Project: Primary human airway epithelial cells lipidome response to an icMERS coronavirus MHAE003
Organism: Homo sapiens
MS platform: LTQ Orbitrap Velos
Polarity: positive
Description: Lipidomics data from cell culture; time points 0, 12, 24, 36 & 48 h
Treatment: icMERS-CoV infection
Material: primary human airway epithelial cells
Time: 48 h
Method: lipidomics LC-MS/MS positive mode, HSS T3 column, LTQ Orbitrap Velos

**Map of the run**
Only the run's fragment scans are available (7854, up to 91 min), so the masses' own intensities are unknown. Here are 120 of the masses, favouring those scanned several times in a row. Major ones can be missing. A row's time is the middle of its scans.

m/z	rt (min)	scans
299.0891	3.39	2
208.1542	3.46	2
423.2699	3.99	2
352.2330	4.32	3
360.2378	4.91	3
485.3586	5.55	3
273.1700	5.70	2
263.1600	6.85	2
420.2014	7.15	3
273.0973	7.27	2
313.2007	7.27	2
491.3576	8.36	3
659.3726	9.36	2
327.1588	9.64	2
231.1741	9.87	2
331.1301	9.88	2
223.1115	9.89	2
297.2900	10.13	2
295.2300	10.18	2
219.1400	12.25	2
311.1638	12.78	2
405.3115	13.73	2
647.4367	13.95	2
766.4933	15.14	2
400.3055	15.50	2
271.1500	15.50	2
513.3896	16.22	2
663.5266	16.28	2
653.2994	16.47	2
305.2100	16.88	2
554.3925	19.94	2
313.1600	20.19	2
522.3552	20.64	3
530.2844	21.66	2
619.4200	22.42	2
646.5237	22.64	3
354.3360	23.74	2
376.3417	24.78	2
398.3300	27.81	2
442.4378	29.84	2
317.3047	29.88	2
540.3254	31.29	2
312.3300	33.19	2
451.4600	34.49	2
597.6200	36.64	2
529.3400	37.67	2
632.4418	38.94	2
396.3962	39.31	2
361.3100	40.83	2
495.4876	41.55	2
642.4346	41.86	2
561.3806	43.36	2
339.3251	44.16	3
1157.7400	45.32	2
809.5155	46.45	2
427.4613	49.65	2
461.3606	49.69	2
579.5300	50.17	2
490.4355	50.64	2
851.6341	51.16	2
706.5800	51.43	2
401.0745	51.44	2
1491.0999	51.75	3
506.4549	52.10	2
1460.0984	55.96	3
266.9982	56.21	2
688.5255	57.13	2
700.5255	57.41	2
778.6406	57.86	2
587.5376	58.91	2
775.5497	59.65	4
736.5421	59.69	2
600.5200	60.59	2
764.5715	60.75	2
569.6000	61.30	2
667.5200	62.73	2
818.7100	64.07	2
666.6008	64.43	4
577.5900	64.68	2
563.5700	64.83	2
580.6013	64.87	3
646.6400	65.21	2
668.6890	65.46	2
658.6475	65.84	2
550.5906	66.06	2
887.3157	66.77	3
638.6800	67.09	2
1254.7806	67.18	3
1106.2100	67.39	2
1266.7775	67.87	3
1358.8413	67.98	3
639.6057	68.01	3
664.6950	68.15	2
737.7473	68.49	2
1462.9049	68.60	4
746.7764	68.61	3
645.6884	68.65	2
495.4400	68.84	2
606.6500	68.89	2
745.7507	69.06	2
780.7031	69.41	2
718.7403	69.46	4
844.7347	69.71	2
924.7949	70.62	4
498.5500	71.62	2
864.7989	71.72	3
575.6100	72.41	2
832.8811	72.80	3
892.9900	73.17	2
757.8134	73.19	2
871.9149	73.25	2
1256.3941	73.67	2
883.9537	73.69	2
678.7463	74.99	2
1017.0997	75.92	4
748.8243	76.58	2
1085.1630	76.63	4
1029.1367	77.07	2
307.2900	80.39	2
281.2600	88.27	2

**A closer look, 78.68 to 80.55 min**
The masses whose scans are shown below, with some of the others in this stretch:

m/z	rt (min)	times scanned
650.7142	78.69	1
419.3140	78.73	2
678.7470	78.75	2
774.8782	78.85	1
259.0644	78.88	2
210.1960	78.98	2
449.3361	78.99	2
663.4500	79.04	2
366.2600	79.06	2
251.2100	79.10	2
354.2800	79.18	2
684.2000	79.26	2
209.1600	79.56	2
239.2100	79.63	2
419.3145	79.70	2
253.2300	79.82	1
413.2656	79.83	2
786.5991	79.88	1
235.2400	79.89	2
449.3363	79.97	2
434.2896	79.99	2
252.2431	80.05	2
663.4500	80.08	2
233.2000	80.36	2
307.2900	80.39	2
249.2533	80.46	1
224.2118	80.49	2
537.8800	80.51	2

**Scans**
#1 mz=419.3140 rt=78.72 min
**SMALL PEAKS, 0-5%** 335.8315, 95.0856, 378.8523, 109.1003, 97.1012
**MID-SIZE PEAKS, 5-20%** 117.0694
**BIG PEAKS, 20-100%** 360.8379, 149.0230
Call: Likely formula C26H42O4 ([M+H]+, ion C26H43O4+). Some main peaks are unassigned, so the spectrum may be mixed.

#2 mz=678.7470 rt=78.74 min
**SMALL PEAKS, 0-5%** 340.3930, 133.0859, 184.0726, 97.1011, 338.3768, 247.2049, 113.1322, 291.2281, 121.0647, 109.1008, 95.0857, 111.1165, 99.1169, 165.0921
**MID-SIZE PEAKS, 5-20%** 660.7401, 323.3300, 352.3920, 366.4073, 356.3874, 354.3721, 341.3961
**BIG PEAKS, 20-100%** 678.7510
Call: Fragment formulas: 660.7401 C46H94N+, 323.3300 C22H43O+. Best ion formula, uncertain: C46H96NO+.

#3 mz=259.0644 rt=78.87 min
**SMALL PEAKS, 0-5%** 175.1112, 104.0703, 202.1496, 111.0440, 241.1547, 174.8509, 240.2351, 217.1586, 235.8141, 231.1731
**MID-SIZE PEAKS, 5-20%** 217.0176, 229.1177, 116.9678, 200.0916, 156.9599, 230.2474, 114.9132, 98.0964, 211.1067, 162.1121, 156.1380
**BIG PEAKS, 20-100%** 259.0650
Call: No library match. No confident formula. Neutral losses: C3H6 to 217.0176.

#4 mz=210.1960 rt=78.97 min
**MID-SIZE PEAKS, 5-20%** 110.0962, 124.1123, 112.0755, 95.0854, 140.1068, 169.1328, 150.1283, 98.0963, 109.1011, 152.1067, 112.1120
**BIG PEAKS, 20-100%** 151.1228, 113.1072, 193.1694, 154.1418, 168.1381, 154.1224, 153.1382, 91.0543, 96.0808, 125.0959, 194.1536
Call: Likely formula C12H23N3 ([M+H]+, ion C12H24N3+). A better scan would help confirm this.

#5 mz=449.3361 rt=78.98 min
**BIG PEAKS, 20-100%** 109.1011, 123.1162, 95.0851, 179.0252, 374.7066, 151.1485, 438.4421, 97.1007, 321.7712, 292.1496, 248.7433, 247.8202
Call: Best ion formula, uncertain: C26H45N2O4+. A better scan would help confirm this.

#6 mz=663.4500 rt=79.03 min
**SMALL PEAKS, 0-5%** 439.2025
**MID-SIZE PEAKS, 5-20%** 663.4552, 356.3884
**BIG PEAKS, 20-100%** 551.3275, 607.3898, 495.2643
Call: Fragments: 607.3898 C38H56O4P+, 551.3275 C34H48O4P+, 495.2643 C30H40O4P+. Likely Tris(2,4-di-tert-butylphenyl)phosphate, CC(C)(C)c1ccc(OP(=O)(Oc2ccc(C(C)(C)C)cc2C(C)(C)C)Oc2ccc(C(C)(C)C)cc2C(C)(C)C)c(C(C)(C)C)c1 (C42H63O4P, [M+H]+). Likely class: Organic phosphoric acids and derivatives.
Chance of each structure for C42H63O4P [M+H]+:
Tris(2,4-di-tert-butylphenyl)phosphate, CC(C)(C)c1ccc(OP(=O)(Oc2ccc(C(C)(C)C)cc2C(C)(C)C)Oc2ccc(C(C)(C)C)cc2C(C)(C)C)c(C(C)(C)C)c1 (79%)
tris(3,5-ditert-butylphenyl) phosphate, CC(C)(C)c1cc(OP(=O)(Oc2cc(C(C)(C)C)cc(C(C)(C)C)c2)Oc2cc(C(C)(C)C)cc(C(C)(C)C)c2)cc(C(C)(C)C)c1 (4%)
other (17%)

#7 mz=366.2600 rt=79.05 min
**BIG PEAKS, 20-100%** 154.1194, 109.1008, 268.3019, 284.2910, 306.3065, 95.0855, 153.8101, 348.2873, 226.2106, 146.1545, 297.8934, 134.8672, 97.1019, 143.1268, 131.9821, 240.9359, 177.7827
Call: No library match. No confident formula. Fragments with one fitting formula: 146.1545 C8H20NO+, 109.1008 C8H13+, 97.1019 C7H13+, 95.0855 C7H11+.

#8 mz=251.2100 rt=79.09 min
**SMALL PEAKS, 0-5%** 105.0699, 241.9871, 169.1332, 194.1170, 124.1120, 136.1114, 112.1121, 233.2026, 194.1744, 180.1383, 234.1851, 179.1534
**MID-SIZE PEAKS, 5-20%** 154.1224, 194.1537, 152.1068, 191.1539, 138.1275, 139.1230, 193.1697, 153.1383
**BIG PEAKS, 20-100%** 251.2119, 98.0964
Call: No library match. Candidate ion formulas, none certain: C15H27N2O+ 0.90. The first would be C15H26N2O as [M+H]+. Fragments with one fitting formula: 153.1383 C9H17N2+, 139.1230 C8H15N2+, 138.1275 C9H16N+, 105.0699 C8H9+, 98.0964 C6H12N+.

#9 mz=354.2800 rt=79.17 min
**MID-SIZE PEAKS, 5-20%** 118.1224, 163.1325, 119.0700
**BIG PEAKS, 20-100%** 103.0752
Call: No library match. No confident formula. Fragments with one fitting formula: 163.1325 C8H19O3+, 119.0700 C5H11O3+, 118.1224 C6H16NO+.

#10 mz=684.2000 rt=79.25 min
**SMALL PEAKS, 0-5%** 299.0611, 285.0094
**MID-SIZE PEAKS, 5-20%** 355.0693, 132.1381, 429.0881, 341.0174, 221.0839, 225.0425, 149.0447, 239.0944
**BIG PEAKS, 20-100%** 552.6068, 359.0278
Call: Reads as siloxane background ion.

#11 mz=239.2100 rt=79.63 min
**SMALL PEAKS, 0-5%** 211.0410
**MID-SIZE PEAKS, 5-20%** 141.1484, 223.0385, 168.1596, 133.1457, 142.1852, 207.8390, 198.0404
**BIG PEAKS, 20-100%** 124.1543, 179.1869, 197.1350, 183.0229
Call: Composition C14H27N2O+; not identified further. A better scan would help confirm this. Some main peaks are unassigned, so the spectrum may be mixed.

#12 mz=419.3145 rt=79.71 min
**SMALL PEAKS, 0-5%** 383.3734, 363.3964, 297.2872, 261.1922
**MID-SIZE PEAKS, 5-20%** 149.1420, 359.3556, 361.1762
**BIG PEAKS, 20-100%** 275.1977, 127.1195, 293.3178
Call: Best ion formula, uncertain: C26H43O4+. A better scan would help confirm this. Some main peaks are unassigned, so the spectrum may be mixed.

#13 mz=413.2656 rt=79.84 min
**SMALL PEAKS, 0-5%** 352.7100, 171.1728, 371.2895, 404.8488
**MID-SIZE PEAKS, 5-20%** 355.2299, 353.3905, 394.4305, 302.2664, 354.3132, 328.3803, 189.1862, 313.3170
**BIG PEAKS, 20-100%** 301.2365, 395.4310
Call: Best ion formula, uncertain: C24H38NaO4+.

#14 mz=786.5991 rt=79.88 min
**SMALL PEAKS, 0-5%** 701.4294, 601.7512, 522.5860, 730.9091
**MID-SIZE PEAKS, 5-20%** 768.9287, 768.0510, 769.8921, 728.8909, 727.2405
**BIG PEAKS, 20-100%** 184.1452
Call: Best ion formula, uncertain: C44H85NO8P+. Likely class: Glycerophospholipids.

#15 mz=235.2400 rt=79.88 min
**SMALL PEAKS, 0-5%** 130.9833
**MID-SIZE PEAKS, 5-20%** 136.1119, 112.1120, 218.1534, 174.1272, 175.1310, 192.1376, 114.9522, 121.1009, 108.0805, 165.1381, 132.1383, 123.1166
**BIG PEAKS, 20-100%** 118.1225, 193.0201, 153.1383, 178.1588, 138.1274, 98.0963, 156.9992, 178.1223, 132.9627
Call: Possibly a dimer of the ion at 118.1225. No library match. No confident formula. Fragments with one fitting formula: 132.1383 C7H18NO+, 123.1166 C9H15+, 121.1009 C9H13+.

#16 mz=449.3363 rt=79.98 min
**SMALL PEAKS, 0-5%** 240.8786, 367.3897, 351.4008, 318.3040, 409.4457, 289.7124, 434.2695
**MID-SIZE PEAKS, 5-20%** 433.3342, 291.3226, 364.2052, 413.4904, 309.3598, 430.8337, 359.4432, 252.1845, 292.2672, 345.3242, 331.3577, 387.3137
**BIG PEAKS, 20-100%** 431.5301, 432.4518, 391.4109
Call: Best ion formula, uncertain: C26H45N2O4+. A better scan would help confirm this. Some main peaks are unassigned, so the spectrum may be mixed.

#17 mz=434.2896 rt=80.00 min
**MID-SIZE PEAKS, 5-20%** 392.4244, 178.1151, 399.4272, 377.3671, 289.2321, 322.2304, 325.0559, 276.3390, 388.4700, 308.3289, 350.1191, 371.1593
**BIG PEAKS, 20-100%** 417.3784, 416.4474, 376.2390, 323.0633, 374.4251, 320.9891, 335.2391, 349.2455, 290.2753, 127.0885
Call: Best ion formula, uncertain: C25H40NO5+. Some main peaks are unassigned, so the spectrum may be mixed.

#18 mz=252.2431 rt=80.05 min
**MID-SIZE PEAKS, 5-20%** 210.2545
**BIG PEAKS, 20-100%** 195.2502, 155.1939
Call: Composition C15H30N3+; not identified further. A better scan would help confirm this. Some main peaks are unassigned, so the spectrum may be mixed.

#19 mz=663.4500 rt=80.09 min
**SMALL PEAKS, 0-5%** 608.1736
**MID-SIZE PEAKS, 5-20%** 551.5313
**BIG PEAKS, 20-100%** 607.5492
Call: Composition C42H64O4P+; not identified further. A better scan would help confirm this. Some main peaks are unassigned, so the spectrum may be mixed.

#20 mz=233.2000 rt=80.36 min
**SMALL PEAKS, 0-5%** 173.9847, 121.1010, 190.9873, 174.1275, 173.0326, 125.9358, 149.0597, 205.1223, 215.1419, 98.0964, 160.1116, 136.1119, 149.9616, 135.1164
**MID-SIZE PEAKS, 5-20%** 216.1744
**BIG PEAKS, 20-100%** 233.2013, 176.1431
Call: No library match. Candidate ion formulas, none certain: C15H25N2+ 0.89. The first would be C15H24N2 as [M+H]+. Assuming C15H25N2+: assigned product ions: 216.1744 C15H22N+, 176.1431 C12H18N+, 174.1275 C12H16N+, 121.1010 C9H13+. Neutral losses: NH3 to 216.1744.

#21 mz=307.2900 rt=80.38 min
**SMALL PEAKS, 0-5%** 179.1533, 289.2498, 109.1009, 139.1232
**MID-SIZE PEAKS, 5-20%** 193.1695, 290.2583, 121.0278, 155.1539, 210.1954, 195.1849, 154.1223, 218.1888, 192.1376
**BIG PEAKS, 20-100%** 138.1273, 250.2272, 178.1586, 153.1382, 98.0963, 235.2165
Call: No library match. No confident formula. Fragments with one fitting formula: 98.0963 C6H12N+.

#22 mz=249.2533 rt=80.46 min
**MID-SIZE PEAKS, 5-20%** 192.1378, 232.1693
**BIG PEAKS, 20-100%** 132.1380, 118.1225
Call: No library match. No confident formula. Fragments with one fitting formula: 132.1380 C7H18NO+, 118.1225 C6H16NO+.

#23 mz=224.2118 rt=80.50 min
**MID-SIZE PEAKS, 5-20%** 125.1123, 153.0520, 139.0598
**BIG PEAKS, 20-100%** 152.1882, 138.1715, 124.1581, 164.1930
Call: Composition C13H26N3+; not identified further. A better scan would help confirm this. Some main peaks are unassigned, so the spectrum may be mixed.

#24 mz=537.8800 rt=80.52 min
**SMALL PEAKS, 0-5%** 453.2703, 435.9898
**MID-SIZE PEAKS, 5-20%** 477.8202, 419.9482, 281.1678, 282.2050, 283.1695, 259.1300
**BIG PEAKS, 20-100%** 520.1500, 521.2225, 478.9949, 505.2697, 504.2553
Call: Reads as inorganic or metal-containing ion. A better scan would help confirm this.

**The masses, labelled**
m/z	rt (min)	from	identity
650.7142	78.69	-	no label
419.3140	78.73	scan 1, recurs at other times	probably C26H42O4 [M+H]+ (the spectrum may be mixed) (perhaps background, or a peak's tail)
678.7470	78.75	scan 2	tentatively C46H96NO+
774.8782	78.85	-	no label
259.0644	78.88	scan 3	no label
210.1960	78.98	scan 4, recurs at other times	probably C12H23N3 [M+H]+ (perhaps background, or a peak's tail)
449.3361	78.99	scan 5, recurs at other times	tentatively C26H45N2O4+ (perhaps background, or a peak's tail)
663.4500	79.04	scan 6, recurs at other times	likely Tris(2,4-di-tert-butylphenyl)phosphate, C42H63O4P [M+H]+, usually a lab contaminant (perhaps background, or a peak's tail)
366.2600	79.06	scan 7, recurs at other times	no label (perhaps background, or a peak's tail)
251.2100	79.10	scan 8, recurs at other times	no label (perhaps background, or a peak's tail)
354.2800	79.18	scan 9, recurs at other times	no label (perhaps background, or a peak's tail)
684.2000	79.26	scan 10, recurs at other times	probably a siloxane background ion (perhaps background, or a peak's tail)
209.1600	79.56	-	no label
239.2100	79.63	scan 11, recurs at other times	probably C14H27N2O+ (the spectrum may be mixed) (perhaps background, or a peak's tail)
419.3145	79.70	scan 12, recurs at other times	tentatively C26H43O4+ (the spectrum may be mixed) (perhaps background, or a peak's tail)
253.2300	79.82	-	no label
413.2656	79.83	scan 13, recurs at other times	tentatively C24H38NaO4+ (perhaps background, or a peak's tail)
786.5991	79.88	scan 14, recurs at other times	tentatively C44H85NO8P+ (perhaps background, or a peak's tail)
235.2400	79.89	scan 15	no label
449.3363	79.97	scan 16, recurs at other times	tentatively C26H45N2O4+ (the spectrum may be mixed) (perhaps background, or a peak's tail)
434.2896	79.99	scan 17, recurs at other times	tentatively C25H40NO5+ (the spectrum may be mixed) (perhaps background, or a peak's tail)
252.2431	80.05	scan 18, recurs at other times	probably C15H30N3+ (the spectrum may be mixed) (perhaps background, or a peak's tail)
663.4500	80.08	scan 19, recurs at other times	probably C42H64O4P+ (the spectrum may be mixed) (perhaps background, or a peak's tail)
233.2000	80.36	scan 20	no label
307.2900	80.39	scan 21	no label
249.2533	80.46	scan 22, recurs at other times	no label (perhaps background, or a peak's tail)
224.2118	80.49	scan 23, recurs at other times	probably C13H26N3+ (the spectrum may be mixed) (perhaps background, or a peak's tail)
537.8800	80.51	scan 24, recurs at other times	probably an inorganic or metal-containing ion (perhaps background, or a peak's tail)